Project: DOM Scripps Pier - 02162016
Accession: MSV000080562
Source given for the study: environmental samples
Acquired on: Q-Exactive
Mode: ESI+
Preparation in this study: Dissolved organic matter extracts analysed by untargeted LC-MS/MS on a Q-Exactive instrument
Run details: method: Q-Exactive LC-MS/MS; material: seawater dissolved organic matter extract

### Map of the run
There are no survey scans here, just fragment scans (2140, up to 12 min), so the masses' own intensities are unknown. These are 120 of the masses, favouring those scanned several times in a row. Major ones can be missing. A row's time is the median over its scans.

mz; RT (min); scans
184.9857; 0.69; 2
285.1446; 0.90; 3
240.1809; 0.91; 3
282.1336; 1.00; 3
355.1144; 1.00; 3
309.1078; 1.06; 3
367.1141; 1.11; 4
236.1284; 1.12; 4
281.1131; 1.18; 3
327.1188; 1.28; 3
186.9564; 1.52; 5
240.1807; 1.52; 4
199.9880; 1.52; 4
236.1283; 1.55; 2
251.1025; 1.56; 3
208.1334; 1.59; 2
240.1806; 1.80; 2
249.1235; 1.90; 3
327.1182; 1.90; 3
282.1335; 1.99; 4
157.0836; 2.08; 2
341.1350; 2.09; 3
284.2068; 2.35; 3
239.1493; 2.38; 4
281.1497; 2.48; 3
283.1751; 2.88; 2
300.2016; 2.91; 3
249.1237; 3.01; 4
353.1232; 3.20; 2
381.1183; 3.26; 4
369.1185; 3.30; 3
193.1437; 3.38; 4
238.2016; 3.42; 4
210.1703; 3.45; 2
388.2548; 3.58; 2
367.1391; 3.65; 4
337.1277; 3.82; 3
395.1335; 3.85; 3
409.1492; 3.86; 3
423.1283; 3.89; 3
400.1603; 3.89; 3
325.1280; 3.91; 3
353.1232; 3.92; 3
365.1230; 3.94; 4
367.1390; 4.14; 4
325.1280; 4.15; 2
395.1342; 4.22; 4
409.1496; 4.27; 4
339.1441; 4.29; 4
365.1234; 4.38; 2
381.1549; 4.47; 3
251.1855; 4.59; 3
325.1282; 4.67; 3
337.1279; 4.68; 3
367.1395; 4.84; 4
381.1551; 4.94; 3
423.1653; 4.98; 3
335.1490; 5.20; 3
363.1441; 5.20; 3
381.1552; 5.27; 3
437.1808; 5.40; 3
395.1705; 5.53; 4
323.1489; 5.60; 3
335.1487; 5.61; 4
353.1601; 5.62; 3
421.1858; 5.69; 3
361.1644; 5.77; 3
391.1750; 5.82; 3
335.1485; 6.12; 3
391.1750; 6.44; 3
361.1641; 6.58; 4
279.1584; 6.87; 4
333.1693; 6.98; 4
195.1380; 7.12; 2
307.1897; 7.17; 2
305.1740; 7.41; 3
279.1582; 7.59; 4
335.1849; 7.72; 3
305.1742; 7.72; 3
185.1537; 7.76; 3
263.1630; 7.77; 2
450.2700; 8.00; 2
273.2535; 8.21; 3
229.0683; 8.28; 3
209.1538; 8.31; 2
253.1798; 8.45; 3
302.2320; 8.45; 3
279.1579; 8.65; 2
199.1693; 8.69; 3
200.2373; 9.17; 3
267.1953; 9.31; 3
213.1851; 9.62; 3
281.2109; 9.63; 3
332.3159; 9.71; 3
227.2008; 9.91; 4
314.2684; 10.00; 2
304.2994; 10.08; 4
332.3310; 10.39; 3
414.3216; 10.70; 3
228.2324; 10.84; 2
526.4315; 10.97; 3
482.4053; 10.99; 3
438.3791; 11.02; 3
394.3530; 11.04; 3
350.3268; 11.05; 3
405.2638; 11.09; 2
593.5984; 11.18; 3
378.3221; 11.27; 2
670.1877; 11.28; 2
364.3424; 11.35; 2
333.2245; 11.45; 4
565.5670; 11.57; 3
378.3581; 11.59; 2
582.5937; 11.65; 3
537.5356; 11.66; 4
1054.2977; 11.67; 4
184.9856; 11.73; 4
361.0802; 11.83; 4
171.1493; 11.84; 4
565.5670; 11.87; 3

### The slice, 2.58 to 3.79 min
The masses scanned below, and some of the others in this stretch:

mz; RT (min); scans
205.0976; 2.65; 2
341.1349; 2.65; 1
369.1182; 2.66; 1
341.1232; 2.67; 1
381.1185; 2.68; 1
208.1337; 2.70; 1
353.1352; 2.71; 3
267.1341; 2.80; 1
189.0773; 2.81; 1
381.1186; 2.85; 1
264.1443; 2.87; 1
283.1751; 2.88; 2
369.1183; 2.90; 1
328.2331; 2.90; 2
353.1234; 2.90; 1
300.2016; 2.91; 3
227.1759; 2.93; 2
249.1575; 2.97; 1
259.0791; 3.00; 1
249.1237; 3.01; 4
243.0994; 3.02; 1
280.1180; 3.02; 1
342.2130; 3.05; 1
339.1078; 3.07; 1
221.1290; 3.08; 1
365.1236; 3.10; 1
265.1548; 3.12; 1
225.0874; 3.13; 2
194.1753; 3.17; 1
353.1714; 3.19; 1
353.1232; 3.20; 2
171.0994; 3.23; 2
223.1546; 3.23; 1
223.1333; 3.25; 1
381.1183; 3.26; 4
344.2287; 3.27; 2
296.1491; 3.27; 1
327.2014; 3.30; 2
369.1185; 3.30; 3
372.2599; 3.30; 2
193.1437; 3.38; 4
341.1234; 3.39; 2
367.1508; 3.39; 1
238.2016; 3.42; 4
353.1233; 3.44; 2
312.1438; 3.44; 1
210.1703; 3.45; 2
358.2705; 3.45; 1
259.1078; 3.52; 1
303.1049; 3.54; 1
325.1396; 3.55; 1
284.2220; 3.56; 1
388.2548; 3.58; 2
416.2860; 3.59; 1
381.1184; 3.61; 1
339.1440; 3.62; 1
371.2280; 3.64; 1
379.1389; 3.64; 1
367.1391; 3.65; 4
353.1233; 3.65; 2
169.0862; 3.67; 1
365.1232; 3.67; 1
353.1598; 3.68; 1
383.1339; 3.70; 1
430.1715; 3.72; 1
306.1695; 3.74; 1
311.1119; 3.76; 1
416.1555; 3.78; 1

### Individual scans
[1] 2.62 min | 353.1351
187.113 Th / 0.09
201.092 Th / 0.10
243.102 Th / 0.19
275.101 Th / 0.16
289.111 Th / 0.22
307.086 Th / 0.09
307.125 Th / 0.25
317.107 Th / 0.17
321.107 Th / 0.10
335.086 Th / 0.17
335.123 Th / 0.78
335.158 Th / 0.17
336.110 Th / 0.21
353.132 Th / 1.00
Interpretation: Mass differences fit NH3 to 336.110. No confident formula. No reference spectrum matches.

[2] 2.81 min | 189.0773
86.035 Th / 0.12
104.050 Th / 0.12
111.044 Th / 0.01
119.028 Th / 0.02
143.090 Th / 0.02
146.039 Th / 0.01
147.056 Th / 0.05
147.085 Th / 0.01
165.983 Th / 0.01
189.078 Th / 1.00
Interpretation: C9H9N4O+; most likely C9H8N4O as [M+H]+. No structure assigned. Estimated probability 0.98.
Chance of each structure for C9H8N4O [M+H]+: 4-amino-6-phenyl-1H-1,3,5-triazin-2-one, Nc1nc(-c2ccccc2)[nH]c(=O)n1 (48%) | other (52%)
Annotated peaks: 189.078 C9H9N4O+ (precursor) | 147.056 C8H7N2O+ | 104.050 C7H6N+

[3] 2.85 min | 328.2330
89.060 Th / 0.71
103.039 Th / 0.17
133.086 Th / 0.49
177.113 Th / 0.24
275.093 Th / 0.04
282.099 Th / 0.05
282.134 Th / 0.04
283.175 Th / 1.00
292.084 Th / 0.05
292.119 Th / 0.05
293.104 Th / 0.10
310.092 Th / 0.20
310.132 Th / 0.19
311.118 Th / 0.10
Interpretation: C14H34NO7+; most likely C14H30O7 as [M+NH4]+. No structure assigned. Estimated probability 0.96. Likely class: Organooxygen compounds.
Annotated peaks: 283.175 C12H27O7+ | 177.113 C8H17O4+ | 133.086 C6H13O3+ | 103.039 C4H7O3+ | 89.060 C4H9O2+

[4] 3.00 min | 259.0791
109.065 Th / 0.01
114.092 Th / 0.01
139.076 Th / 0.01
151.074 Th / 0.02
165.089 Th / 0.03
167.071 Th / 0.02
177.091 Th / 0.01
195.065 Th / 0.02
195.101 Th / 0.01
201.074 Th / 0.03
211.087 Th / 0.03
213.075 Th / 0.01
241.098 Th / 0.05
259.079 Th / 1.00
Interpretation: C9H16NaO7+; most likely C9H16O7 as [M+Na]+. No structure assigned. This ion alone may not settle the call. Estimated probability 0.87.
Annotated peaks: 259.079 C9H16NaO7+ (precursor) | 201.074 C7H14NaO5+ | 167.071 C9H11O3+ | 151.074 C7H12NaO2+ | 139.076 C8H11O2+ | 109.065 C7H9O+

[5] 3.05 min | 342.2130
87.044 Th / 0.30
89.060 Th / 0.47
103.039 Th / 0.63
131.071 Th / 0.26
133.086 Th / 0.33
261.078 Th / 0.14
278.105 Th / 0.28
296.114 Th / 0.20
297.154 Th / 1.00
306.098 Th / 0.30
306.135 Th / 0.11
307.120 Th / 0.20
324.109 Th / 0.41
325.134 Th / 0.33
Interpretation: C14H32NO8+; most likely C14H28O8 as [M+NH4]+. No structure assigned. Estimated probability 0.92.
Annotated peaks: 297.154 C12H25O8+ | 133.086 C6H13O3+ | 131.071 C6H11O3+ | 103.039 C4H7O3+ | 89.060 C4H9O2+ | 87.044 C4H7O2+

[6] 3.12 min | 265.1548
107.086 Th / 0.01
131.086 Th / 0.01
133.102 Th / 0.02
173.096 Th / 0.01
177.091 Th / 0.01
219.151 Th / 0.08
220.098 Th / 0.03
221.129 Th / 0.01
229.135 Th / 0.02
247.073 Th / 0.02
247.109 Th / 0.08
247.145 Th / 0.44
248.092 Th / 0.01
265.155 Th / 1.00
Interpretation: Ion formula C14H21N2O3+; adduct and structure open. Estimated probability 1.00.
Annotated peaks: 265.155 C14H21N2O3+ (precursor) | 247.145 C14H19N2O2+ | 220.098 C12H14NO3+

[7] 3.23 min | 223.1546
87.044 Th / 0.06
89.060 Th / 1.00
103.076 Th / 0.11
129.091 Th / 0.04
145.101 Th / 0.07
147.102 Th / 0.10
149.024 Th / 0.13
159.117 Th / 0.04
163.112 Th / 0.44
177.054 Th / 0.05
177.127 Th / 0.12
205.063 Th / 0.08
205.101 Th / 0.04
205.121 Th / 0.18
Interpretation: C10H23O5+; most likely C10H22O5 as [M+H]+. No structure assigned. Estimated probability 0.97. Likely class: Organooxygen compounds.
Chance of each structure for C10H22O5 [M+H]+: CC(O)COC(C)COCCOCCO (in silico) (8%) | 2-[2-[2-(2-hydroxyethoxy)ethoxy]propoxy]propan-1-ol, CC(CO)OCC(C)OCCOCCO (5%) | CC(O)COCC(C)OCCOCCO (in silico) (4%) | other (83%)
Annotated peaks: 147.102 C7H15O3+ | 129.091 C7H13O2+ | 103.076 C5H11O2+ | 89.060 C4H9O2+ | 87.044 C4H7O2+

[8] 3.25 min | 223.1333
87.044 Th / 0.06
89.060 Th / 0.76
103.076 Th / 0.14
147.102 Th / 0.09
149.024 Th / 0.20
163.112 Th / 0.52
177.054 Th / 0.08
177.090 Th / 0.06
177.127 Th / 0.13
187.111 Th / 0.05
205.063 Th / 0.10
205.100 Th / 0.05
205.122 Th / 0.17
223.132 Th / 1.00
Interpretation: C13H19O3+; most likely C13H18O3 as [M+H]+. No structure assigned. Estimated probability 0.94.
Annotated peaks: 223.132 C13H19O3+ (precursor) | 205.122 C13H17O2+ | 177.127 C12H17O+ | 163.112 C11H15O+ | 147.102 C7H15O3+ | 103.076 C5H11O2+ | 87.044 C4H7O2+

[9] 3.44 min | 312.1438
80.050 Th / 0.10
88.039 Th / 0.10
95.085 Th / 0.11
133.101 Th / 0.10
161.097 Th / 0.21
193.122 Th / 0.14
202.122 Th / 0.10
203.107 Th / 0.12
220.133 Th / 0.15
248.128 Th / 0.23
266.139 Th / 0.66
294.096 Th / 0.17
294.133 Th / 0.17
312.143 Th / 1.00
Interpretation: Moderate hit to 3-Pyrrolidineacetic acid, 2-carboxy-4-[(1Z,3E,5R)-5-carboxy-1-methyl-1,3-hexadien-1-yl]-, (2S,3S,4S)-, CC(=CC=CC(C)C(=O)O)C1CNC(C(=O)O)C1CC(=O)O; C15H21NO6 as [M+H]+. The formula is firmer than the structure.
Annotated peaks: 312.143 C15H22NO6+ (precursor) | 294.133 C15H20NO5+ | 266.139 C14H20NO4+ | 248.128 C14H18NO3+ | 220.133 C13H18NO2+ | 203.107 C13H15O2+ | 202.122 C13H16NO+ | 193.122 C12H17O2+ | 161.097 C11H13O+ | 133.101 C10H13+ | 95.085 C7H11+ | 88.039 C3H6NO2+ | 80.050 C5H6N+

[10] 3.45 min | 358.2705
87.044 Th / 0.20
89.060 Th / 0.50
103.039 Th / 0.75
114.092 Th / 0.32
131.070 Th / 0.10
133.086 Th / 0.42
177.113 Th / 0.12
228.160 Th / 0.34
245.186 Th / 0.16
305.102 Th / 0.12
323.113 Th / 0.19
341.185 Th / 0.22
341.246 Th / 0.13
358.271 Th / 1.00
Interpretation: C18H36N3O4+; most likely C18H35N3O4 as [M+H]+. No structure assigned. Estimated probability 0.96.
Chance of each structure for C18H35N3O4 [M+H]+: 6-[6-(6-aminohexanoylamino)hexanoylamino]hexanoic acid, NCCCCCC(=O)NCCCCCC(=O)NCCCCCC(=O)O (49%) | other (51%)
Annotated peaks: 358.271 C18H36N3O4+ (precursor) | 341.246 C18H33N2O4+ | 245.186 C12H25N2O3+ | 228.160 C12H22NO3+ | 131.070 C6H11O3+ | 114.092 C6H12NO+ | 103.039 C4H7O3+ | 87.044 C4H7O2+

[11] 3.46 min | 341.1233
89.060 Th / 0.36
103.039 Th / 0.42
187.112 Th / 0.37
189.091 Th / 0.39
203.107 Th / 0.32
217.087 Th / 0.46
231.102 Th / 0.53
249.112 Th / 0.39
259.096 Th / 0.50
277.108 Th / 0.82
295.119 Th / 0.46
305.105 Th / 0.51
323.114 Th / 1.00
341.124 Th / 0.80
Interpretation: C16H21O8+; most likely C16H20O8 as [M+H]+. No structure assigned. Estimated probability 0.78.
Annotated peaks: 341.124 C16H21O8+ (precursor) | 323.114 C16H19O7+ | 295.119 C15H19O6+ | 277.108 C15H17O5+ | 259.096 C15H15O4+ | 249.112 C14H17O4+ | 231.102 C14H15O3+ | 217.087 C13H13O3+ | 203.107 C13H15O2+ | 189.091 C12H13O2+ | 187.112 C13H15O+ | 103.039 C4H7O3+ | 89.060 C4H9O2+

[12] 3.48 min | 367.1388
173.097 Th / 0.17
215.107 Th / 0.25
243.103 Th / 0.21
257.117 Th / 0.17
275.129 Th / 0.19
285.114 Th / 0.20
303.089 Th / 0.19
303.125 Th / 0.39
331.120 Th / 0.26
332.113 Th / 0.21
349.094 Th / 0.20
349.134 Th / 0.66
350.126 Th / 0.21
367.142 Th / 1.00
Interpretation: No confident formula. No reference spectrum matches.

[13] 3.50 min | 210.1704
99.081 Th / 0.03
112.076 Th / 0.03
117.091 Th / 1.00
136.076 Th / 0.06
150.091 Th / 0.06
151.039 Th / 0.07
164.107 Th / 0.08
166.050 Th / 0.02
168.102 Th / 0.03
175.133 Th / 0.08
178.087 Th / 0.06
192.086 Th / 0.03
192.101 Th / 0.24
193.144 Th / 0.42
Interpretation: C9H24NO4+; most likely C9H20O4 as [M+NH4]+. No structure assigned. Estimated probability 0.89. Likely class: Organooxygen compounds. A better scan would help confirm this.
Annotated peaks: 193.144 C9H21O4+ | 175.133 C9H19O3+ | 117.091 C6H13O2+

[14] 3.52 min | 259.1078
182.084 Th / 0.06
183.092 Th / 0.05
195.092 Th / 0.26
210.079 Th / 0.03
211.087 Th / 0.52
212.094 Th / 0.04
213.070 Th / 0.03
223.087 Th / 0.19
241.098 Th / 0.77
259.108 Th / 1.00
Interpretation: C14H15N2O3+; most likely C14H14N2O3 as [M+H]+. No structure assigned. Estimated probability 1.00. Likely class: Harmala alkaloids.
Annotated peaks: 259.108 C14H15N2O3+ (precursor) | 241.098 C14H13N2O2+ | 223.087 C14H11N2O+ | 211.087 C13H11N2O+ | 195.092 C13H11N2+ | 183.092 C12H11N2+

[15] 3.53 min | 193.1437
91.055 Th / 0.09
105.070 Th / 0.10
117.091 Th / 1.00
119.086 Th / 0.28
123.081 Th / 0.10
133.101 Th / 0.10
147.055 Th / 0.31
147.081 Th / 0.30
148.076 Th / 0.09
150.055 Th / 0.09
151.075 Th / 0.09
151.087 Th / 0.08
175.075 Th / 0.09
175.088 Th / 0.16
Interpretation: Comes out with scan 13, and the two masses fit one molecule, C9H20O4, as [M+NH4]+ there and [M+H]+ here. The ion is then C9H21O4+.

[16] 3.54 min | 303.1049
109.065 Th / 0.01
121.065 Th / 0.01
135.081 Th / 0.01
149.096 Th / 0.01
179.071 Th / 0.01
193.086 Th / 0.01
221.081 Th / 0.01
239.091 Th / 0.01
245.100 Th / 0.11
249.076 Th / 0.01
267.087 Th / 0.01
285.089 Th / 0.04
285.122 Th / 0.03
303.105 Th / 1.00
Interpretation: C11H20NaO8+; most likely C11H20O8 as [M+Na]+. No structure assigned. A better scan would help confirm this. Estimated probability 0.83.
Annotated peaks: 303.105 C11H20NaO8+ (precursor) | 245.100 C9H18NaO6+ | 179.071 C10H11O3+ | 149.096 C10H13O+ | 135.081 C9H11O+ | 121.065 C8H9O+ | 109.065 C7H9O+

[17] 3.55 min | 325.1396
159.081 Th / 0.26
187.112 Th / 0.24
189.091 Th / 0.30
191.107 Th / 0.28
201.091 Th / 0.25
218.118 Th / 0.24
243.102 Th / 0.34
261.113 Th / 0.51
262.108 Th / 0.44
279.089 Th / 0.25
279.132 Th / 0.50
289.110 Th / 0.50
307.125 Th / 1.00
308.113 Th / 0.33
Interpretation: Likely metal adduct ion. Estimated probability 0.54.

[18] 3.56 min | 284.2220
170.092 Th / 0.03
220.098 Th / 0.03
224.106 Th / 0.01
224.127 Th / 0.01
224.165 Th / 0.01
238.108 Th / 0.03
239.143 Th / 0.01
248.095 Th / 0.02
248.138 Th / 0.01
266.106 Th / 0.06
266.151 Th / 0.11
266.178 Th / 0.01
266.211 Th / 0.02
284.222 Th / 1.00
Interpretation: Mass differences fit H2O to 266.211. No confident formula. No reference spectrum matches.

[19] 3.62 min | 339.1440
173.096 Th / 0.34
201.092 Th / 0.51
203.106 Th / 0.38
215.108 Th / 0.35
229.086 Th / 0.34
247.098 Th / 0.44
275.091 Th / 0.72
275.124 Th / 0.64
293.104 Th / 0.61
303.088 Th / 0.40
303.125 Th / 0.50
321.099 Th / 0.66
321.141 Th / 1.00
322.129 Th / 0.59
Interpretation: No confident formula. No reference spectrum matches.

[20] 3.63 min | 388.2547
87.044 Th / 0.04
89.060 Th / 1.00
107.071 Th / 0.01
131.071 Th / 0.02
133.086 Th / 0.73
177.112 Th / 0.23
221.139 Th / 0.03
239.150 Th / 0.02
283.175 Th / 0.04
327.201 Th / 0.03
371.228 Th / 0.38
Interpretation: C16H34O9, seen as [M+NH4]+; assigned to Octaethylene glycol, OCCOCCOCCOCCOCCOCCOCCOCCO. Estimated probability 0.92.
Chance of each structure for C16H34O9 [M+NH4]+: Octaethylene glycol, OCCOCCOCCOCCOCCOCCOCCOCCO (92%) | other (8%)
Annotated peaks: 371.228 C16H35O9+ | 177.112 C8H17O4+ | 133.086 C6H13O3+ | 89.060 C4H9O2+ | 87.044 C4H7O2+

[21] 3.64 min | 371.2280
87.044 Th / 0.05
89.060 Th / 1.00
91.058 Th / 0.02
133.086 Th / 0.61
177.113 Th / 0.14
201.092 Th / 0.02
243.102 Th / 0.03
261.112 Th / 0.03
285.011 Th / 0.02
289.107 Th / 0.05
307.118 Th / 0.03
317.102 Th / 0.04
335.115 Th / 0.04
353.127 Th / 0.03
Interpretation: Elutes with scan 20, and the two masses fit one molecule, C16H34O9, as [M+NH4]+ there and [M+H]+ here. Tentatively Octaethylene glycol, OCCOCCOCCOCCOCCOCCOCCOCCO (C16H34O9, [M+H]+). Estimated probability 0.64.
Chance of each structure for C16H34O9 [M+H]+: Octaethylene glycol, OCCOCCOCCOCCOCCOCCOCCOCCO (64%) | other (36%)
Annotated peaks: 177.113 C8H17O4+ | 133.086 C6H13O3+ | 89.060 C4H9O2+ | 87.044 C4H7O2+

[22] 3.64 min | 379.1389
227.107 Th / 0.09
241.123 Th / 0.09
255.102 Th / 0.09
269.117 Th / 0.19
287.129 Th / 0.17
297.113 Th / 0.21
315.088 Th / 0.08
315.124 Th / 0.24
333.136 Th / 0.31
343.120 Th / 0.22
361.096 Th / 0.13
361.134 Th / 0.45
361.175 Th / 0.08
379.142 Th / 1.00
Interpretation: Mass differences fit CH2O2 + H2O to 315.124. No confident formula. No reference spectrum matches.

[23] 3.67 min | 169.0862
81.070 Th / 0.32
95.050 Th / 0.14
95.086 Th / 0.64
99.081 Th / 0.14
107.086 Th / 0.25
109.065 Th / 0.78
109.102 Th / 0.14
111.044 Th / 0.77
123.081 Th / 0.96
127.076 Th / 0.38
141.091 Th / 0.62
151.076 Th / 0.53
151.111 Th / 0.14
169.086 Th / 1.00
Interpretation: Ion formula C9H13O3+; adduct and structure open. Estimated probability 1.00.
Chance of each structure for C9H12O3 [M+H]+: 3-methyl-2-(3-oxobutyl)-2H-furan-5-one, CC(=O)CCC1OC(=O)C=C1C (18%) | Epoxyoxophorone, CC1(C)CC(=O)C2OC2(C)C1=O (4%) | 2-(3-oxobutyl)cyclopentane-1,3-dione, CC(=O)CCC1C(=O)CCC1=O (3%) | CC(=O)CCC1=C(C)COC1=O (in silico) (3%) | other (72%)
Annotated peaks: 169.086 C9H13O3+ (precursor) | 151.076 C9H11O2+ | 141.091 C8H13O2+ | 127.076 C7H11O2+ | 123.081 C8H11O+ | 111.044 C6H7O2+ | 109.065 C7H9O+ | 107.086 C8H11+ | 99.081 C6H11O+ | 95.086 C7H11+ | 95.050 C6H7O+ | 81.070 C6H9+

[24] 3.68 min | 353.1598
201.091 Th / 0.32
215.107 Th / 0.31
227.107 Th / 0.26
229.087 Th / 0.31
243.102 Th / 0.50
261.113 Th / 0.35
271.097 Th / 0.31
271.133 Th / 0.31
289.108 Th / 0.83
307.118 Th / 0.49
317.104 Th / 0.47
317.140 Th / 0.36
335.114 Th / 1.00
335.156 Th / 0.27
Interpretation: Mass differences fit C2H6O to 307.118. No confident formula. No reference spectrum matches.

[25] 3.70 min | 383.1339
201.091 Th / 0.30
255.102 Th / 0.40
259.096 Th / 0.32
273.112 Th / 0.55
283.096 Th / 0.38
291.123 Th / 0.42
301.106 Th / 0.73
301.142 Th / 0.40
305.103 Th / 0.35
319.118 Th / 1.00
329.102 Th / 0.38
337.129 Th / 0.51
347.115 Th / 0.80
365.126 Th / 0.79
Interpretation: Mass differences fit CH2O2 to 337.129, 3 H2O to 329.102, CH2O2 + H2O to 319.118. No confident formula. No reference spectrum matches.

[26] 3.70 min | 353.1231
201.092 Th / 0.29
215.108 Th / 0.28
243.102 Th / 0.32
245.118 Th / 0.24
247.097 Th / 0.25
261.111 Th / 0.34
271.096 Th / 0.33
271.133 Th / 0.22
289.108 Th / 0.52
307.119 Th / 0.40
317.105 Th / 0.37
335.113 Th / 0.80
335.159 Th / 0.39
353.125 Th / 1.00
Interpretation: C17H21O8+; most likely C17H20O8 as [M+H]+. No structure assigned. Estimated probability 0.86.
Annotated peaks: 353.125 C17H21O8+ (precursor) | 335.113 C17H19O7+ | 307.119 C16H19O6+ | 289.108 C16H17O5+ | 271.096 C16H15O4+ | 247.097 C14H15O4+ | 245.118 C15H17O3+ | 243.102 C15H15O3+ | 215.108 C14H15O2+ | 201.092 C13H13O2+

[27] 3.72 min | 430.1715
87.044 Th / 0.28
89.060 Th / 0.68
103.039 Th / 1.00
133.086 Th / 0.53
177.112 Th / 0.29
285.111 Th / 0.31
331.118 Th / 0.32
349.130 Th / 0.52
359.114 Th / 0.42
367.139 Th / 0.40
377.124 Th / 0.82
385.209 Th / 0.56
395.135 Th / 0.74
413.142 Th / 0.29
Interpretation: C19H28NO10+; most likely C19H24O10 as [M+NH4]+. No structure assigned. Estimated probability 0.93.
Annotated peaks: 395.135 C19H23O9+ | 377.124 C19H21O8+ | 367.139 C18H23O8+ | 359.114 C19H19O7+ | 349.130 C18H21O7+ | 331.118 C18H19O6+ | 285.111 C17H17O4+ | 177.112 C8H17O4+ | 133.086 C6H13O3+ | 103.039 C4H7O3+ | 89.060 C4H9O2+ | 87.044 C4H7O2+

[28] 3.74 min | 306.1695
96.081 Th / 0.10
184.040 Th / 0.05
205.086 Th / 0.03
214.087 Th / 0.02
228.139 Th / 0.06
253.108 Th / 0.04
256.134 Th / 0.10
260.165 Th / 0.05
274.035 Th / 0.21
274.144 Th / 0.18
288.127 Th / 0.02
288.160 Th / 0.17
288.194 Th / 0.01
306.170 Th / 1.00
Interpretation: C17H24NO4+; most likely C17H23NO4 as [M+H]+. No structure assigned. Estimated probability 0.85.
Annotated peaks: 306.170 C17H24NO4+ (precursor) | 288.160 C17H22NO3+ | 274.144 C16H20NO3+ | 260.165 C16H22NO2+ | 256.134 C16H18NO2+ | 228.139 C15H18NO+ | 205.086 C12H13O3+ | 96.081 C6H10N+

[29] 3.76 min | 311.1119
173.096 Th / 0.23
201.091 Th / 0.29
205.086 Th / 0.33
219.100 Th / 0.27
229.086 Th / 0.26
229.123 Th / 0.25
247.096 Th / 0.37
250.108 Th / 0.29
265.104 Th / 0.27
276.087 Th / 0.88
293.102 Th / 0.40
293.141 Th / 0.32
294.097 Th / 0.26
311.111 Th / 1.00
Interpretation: Mass differences fit H2O to 293.102, CH2O2 + H2O to 247.096. No confident formula. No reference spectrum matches.

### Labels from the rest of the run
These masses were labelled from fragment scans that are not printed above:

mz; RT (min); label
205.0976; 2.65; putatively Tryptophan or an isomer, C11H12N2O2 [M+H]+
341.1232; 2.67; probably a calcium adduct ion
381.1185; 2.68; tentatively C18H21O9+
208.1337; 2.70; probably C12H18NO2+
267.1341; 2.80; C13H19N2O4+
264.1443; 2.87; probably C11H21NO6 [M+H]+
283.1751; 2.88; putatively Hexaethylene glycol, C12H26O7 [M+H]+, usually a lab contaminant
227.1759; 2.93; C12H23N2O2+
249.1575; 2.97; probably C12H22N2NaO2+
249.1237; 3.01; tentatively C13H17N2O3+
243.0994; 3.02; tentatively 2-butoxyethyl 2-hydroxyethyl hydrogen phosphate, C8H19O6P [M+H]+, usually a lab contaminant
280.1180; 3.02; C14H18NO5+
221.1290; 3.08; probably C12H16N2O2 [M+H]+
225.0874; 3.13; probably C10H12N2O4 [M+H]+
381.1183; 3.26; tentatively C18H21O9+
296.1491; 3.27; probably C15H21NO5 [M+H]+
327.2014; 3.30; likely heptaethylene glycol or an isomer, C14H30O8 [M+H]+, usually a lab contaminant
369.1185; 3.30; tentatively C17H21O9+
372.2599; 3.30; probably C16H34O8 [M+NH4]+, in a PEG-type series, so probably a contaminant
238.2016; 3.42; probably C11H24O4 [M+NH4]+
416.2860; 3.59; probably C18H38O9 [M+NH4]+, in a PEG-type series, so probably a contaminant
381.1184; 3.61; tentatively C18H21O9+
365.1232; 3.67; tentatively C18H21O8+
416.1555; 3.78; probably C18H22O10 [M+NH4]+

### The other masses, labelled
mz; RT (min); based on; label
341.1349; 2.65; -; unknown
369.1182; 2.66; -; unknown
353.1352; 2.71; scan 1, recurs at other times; unknown (perhaps background, or a peak's tail)
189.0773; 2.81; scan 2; probably C9H8N4O [M+H]+
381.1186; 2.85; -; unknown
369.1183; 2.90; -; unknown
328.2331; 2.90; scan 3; probably C14H30O7 [M+NH4]+, in a PEG-type series, so probably a contaminant
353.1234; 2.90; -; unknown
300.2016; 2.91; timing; probably [M+NH4]+ of the molecule that gives 283.1751 (putatively Hexaethylene glycol), usually a lab contaminant
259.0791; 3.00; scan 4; probably C9H16O7 [M+Na]+
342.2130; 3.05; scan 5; probably C14H28O8 [M+NH4]+
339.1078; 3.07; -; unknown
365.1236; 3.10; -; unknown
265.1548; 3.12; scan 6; C14H21N2O3+
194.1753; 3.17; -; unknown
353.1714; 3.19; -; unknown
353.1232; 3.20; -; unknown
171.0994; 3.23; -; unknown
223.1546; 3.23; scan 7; probably C10H22O5 [M+H]+
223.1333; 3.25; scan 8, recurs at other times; probably C13H18O3 [M+H]+ (perhaps background, or a peak's tail)
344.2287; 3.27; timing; probably [M+NH4]+ of the molecule that gives 327.2014 (likely heptaethylene glycol or an isomer), usually a lab contaminant
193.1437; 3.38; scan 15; probably C9H20O4 [M+H]+
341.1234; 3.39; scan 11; probably C16H20O8 [M+H]+
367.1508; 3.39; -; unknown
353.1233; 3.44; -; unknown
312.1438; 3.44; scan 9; tentatively 3-Pyrrolidineacetic acid, 2-carboxy-4-[(1Z,3E,5R)-5-carboxy-1-methyl-1,3-hexadien-1-yl]-, (2S,3S,4S)- or an isomer, C15H21NO6 [M+H]+
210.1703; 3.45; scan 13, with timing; probably [M+NH4]+ of the molecule that gives 193.1437 (C9H20O4)
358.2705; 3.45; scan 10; probably C18H35N3O4 [M+H]+
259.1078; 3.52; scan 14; probably C14H14N2O3 [M+H]+
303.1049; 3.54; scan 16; probably C11H20O8 [M+Na]+
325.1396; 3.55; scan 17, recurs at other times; probably a metal adduct ion (perhaps background, or a peak's tail)
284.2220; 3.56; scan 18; unknown
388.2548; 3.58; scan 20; Octaethylene glycol, C16H34O9 [M+NH4]+, usually a lab contaminant
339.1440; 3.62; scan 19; unknown
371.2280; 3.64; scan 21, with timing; probably [M+H]+ of the molecule that gives 388.2548 (Octaethylene glycol), usually a lab contaminant
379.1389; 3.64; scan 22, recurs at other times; unknown (perhaps background, or a peak's tail)
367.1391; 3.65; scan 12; unknown
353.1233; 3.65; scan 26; probably C17H20O8 [M+H]+
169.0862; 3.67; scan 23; C9H13O3+
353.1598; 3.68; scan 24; unknown
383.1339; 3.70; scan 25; unknown
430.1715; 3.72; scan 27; probably C19H24O10 [M+NH4]+
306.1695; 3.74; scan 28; probably C17H23NO4 [M+H]+
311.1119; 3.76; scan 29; unknown

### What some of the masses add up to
- At 2.88 min, 2 masses probably come from one molecule, putatively Hexaethylene glycol (C12H26O7), usually a lab contaminant: 283.1751 [M+H]+ and 300.2016 [M+NH4]+.
- At 3.30 min, 2 masses probably come from one molecule, likely heptaethylene glycol or an isomer (C14H30O8), usually a lab contaminant: 327.2014 [M+H]+ and 344.2287 [M+NH4]+.
- At 3.38 min, 2 masses probably come from one molecule, C9H20O4: 193.1437 [M+H]+ and 210.1703 [M+NH4]+.
- At 3.58 min, 2 masses probably come from one molecule, Octaethylene glycol (C16H34O9), usually a lab contaminant: 388.2548 [M+NH4]+ and 371.2280 [M+H]+.